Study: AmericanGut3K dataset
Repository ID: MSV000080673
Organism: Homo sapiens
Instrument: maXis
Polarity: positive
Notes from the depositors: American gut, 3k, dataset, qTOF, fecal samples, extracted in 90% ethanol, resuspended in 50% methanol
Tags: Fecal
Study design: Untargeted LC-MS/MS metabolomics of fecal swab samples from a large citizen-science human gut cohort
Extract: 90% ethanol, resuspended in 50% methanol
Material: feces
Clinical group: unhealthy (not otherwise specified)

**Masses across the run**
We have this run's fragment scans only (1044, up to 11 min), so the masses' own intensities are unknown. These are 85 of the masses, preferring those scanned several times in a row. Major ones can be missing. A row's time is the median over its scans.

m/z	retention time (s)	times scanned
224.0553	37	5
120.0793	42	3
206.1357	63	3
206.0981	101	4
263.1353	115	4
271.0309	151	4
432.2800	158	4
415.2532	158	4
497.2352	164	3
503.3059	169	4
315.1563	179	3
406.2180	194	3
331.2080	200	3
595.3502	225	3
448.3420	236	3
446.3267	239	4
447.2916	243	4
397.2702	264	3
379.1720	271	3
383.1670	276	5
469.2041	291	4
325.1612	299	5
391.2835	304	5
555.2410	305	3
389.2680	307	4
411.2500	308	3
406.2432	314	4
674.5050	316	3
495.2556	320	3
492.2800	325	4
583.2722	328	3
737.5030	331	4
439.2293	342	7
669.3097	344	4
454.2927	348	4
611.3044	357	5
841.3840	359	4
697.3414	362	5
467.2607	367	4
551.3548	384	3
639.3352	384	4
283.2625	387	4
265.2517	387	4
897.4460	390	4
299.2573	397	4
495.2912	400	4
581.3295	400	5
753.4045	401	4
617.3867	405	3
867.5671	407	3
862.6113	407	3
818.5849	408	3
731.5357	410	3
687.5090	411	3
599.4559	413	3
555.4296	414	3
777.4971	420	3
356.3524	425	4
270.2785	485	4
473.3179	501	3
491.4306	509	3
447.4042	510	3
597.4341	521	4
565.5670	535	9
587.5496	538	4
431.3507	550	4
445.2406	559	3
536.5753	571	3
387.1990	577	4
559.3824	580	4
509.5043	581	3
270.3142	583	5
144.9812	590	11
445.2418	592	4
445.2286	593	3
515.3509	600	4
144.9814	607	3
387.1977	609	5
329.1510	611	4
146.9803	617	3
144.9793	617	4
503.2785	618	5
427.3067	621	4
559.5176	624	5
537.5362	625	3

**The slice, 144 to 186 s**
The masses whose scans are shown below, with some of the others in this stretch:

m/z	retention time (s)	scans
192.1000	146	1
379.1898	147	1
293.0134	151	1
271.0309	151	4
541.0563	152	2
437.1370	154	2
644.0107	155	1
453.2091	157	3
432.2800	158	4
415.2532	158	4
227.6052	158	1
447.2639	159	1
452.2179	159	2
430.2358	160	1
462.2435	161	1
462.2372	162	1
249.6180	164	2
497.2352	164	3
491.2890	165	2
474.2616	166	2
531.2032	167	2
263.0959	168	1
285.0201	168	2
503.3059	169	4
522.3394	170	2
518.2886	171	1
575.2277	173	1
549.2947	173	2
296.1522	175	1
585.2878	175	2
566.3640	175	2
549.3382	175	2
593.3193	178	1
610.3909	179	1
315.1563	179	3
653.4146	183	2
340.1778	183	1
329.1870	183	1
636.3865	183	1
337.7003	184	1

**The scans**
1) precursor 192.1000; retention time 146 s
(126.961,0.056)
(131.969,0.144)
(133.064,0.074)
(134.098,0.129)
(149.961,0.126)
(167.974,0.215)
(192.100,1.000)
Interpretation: Best ion formula, uncertain: C9H15NNaO2+. This ion alone may not settle the call.

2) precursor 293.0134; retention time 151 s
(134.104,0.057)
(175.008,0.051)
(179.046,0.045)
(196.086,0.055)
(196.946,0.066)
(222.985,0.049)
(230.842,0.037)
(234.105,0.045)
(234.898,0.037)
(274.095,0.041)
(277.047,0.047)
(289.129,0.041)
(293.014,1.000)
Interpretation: Ion formula C9H10N4NaO2S2+; adduct and structure open. This ion alone may not settle the call.

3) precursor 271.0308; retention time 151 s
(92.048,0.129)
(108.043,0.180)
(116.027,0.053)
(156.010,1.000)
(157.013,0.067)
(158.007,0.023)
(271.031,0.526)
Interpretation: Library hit: sulfamethizole; C9H10N4O2S2; [M+H]+; Cc1nnc(NS(=O)(=O)c2ccc(N)cc2)s1.
Assigned peaks:
  271.031 C9H11N4O2S2+ precursor
  116.027 C3H6N3S+
  108.043 C4H4N4+•

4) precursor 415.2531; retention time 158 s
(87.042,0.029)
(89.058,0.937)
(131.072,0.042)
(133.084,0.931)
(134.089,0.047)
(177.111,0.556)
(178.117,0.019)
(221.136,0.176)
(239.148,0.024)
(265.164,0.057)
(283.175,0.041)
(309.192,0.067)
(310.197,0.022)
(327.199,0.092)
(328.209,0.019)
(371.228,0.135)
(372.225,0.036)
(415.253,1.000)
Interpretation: Ion formula C18H39O10+; adduct and structure open. This scan alone may not settle the call.

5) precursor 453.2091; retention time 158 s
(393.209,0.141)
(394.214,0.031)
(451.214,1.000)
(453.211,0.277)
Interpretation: Ion formula C18H38KO10+; adduct and structure open. This ion alone may not settle the call. Much of the strong signal is not assigned to this ion.

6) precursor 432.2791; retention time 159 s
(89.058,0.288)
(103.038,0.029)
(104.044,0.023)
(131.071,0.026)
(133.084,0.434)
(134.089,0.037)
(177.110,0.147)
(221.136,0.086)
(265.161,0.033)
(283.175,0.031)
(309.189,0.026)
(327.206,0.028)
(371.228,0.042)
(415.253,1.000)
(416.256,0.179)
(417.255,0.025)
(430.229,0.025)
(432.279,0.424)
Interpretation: Best ion formula, uncertain: C18H42NO10+. This ion alone may not settle the call.

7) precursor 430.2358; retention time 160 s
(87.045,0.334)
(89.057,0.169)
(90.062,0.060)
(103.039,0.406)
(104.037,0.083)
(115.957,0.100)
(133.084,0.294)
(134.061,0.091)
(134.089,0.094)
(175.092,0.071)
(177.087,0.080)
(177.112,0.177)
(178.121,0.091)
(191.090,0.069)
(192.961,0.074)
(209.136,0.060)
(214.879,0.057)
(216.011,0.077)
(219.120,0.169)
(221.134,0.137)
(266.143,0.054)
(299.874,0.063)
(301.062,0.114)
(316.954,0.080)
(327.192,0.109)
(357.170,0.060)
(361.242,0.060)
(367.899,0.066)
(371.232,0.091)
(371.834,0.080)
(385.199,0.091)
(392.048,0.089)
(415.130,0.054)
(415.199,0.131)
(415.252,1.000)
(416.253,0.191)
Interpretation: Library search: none. No formula scored well. By mass alone: 103.039 C4H7O3+, 87.045 C4H7O2+.

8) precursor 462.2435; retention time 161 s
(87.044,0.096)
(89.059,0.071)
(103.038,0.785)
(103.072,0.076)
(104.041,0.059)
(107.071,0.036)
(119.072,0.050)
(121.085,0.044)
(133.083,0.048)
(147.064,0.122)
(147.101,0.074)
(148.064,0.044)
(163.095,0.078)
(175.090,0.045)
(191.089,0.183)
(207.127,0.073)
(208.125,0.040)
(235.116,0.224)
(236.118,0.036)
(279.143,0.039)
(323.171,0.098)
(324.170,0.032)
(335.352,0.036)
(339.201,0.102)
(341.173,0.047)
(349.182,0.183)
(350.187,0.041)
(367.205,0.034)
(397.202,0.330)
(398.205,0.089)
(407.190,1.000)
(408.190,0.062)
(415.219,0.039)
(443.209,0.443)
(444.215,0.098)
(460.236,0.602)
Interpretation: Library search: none. No formula scored well. By mass alone: 103.038 C4H7O3+, 89.059 C4H9O2+, 87.044 C4H7O2+.

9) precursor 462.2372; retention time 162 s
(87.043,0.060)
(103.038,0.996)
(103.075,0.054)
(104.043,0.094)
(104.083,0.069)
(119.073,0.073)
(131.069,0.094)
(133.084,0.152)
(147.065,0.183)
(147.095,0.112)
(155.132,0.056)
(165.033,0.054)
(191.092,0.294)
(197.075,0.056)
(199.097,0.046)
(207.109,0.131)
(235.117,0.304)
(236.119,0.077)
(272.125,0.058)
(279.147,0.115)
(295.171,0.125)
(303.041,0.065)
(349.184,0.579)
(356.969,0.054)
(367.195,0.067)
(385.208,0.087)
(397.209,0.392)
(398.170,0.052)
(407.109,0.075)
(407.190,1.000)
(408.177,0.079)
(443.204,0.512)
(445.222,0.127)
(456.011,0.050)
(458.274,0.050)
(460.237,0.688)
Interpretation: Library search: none. No formula scored well. By mass alone: 103.038 C4H7O3+, 87.043 C4H7O2+.

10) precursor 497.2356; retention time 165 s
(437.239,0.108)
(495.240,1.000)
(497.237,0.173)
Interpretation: Best ion formula, uncertain: C20H42KO11+. This ion alone may not settle the call. Much of the strong signal is not assigned to this ion.

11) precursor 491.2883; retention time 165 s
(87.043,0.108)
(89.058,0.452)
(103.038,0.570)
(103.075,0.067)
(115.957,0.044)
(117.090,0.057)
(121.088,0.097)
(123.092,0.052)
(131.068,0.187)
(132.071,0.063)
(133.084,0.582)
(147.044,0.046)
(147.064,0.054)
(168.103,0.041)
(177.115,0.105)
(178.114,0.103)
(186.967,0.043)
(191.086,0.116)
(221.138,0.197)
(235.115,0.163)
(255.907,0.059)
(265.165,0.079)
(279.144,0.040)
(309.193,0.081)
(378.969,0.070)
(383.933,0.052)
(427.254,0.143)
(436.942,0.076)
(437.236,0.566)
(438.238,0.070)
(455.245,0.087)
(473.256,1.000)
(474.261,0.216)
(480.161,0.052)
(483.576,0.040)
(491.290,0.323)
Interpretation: Best ion formula, uncertain: C28H44O5P+. This spectrum alone may not be enough to confirm it. Much of the strong signal is not assigned to this ion.

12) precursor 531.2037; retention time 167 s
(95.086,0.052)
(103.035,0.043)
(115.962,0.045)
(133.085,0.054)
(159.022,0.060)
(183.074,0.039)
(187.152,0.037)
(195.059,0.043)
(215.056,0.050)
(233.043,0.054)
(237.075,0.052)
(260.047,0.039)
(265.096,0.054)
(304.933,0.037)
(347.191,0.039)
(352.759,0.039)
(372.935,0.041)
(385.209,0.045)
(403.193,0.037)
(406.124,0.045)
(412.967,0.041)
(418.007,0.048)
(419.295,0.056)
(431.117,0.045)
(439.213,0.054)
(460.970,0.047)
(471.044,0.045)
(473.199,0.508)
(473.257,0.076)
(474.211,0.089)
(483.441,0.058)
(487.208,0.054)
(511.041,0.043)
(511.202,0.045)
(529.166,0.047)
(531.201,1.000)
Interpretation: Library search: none. No formula scored well. By mass alone: 95.086 C7H11+.

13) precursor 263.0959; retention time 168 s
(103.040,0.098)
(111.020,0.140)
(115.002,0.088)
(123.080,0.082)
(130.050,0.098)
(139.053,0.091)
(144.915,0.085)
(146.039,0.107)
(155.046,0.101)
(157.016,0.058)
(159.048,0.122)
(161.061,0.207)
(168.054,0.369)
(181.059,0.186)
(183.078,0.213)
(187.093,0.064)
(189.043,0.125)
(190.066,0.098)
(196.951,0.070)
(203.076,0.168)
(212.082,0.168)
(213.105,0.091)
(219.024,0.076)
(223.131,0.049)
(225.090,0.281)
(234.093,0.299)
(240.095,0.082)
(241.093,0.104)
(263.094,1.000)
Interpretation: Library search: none. No formula scored well. Precursor loses C2H4O2 to 203.076. By mass alone: 115.002 C4H3O4+, 103.040 C4H7O3+.

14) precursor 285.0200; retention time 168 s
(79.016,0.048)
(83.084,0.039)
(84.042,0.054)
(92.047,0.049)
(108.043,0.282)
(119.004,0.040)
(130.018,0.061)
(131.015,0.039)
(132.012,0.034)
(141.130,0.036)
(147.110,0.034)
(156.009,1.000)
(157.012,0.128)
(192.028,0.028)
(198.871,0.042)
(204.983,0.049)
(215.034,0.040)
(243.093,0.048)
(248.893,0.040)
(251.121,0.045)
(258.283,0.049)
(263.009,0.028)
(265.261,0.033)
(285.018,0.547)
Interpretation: Likely Sulfachloropyridazine, Nc1ccc(S(=O)(=O)Nc2ccc(Cl)nn2)cc1 (C10H9ClN4O2S, [M+H]+). Confidence 0.87. Likely class: Benzene and substituted derivatives.
Candidates for C10H9ClN4O2S [M+H]+, with the chance of each:
  Sulfachloropyridazine, Nc1ccc(S(=O)(=O)Nc2ccc(Cl)nn2)cc1: 0.87
  Sulfaclozine, Nc1ccc(S(=O)(=O)Nc2cncc(Cl)n2)cc1: 0.04
  none of these: 0.09
Assigned peaks:
  285.018 C10H10ClN4O2S+ precursor
  215.034 C7H8ClN4O2+
  204.983 C6H6ClN2O2S+
  156.009 C4H4N4OS+•
  108.043 C4H4N4+•

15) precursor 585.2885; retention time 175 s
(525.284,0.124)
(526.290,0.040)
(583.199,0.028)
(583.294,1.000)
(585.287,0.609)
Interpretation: Best ion formula, uncertain: C24H50KO13+. This scan alone may not settle the call.

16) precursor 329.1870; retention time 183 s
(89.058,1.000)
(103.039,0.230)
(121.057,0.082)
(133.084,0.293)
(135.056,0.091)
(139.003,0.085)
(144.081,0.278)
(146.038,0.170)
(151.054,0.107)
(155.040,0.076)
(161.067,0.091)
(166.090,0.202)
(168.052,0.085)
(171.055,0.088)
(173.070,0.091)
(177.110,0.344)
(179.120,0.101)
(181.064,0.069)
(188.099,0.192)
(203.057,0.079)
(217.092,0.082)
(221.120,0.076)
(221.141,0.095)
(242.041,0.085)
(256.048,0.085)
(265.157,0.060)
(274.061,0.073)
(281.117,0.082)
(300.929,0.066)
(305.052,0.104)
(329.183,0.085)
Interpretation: Best ion formula, uncertain: C19H25N2O3+. This scan alone may not settle the call. Much of the strong signal is not assigned to this ion.

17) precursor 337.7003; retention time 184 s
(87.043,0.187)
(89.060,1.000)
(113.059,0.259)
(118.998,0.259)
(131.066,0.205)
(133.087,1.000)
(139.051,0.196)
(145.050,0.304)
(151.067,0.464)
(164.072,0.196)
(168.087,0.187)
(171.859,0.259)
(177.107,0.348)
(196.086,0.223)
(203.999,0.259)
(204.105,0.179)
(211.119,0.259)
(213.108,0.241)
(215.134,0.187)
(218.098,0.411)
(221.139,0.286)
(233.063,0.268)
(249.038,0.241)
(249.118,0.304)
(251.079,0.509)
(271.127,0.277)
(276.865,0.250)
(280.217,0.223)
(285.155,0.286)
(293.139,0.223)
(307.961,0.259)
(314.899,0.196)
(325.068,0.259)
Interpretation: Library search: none. No formula scored well. By mass alone: 89.060 C4H9O2+, 87.043 C4H7O2+. Commonly read as 89.060 (polyethylene glycol unit), though other structures fit.

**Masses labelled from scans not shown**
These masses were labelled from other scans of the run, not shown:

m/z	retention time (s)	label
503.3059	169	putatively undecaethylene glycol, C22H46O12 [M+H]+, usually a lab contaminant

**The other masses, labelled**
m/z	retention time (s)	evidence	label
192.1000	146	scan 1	tentatively C9H15NNaO2+
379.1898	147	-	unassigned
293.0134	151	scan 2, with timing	probably [M+Na]+ of the molecule that gives 271.0309 (putatively sulfamethizole), often an added standard
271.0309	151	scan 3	putatively sulfamethizole, C9H10N4O2S2 [M+H]+, often an added standard
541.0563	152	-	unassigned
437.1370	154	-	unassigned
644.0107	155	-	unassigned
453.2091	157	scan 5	probably C18H38KO10+ (the spectrum may be mixed), in a PEG-type series, so probably a contaminant
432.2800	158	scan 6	tentatively C18H42NO10+
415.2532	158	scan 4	probably C18H39O10+
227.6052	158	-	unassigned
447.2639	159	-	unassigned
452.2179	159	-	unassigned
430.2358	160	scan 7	unassigned
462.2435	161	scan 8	unassigned
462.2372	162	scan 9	unassigned
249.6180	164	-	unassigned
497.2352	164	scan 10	tentatively C20H42KO11+ (the spectrum may be mixed), in a PEG-type series, so probably a contaminant
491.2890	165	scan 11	tentatively C28H44O5P+ (the spectrum may be mixed)
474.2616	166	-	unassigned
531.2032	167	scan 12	unassigned
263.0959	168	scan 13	unassigned
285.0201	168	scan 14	likely Sulfachloropyridazine, C10H9ClN4O2S [M+H]+, often an added standard
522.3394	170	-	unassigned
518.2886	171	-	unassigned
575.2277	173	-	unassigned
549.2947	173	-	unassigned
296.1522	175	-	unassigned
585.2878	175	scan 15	tentatively C24H50KO13+, in a PEG-type series, so probably a contaminant
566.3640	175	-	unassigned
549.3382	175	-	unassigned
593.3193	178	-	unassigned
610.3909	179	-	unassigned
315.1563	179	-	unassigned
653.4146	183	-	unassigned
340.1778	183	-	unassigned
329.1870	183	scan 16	tentatively C19H25N2O3+ (the spectrum may be mixed)
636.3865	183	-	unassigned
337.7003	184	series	likely an ethoxylated polymer, in a series with steps of C2H4O

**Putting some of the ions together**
- At 151 s, 2 masses probably come from one molecule, putatively sulfamethizole (C9H10N4O2S2), often an added standard: 271.0309 [M+H]+ and 293.0134 [M+Na]+.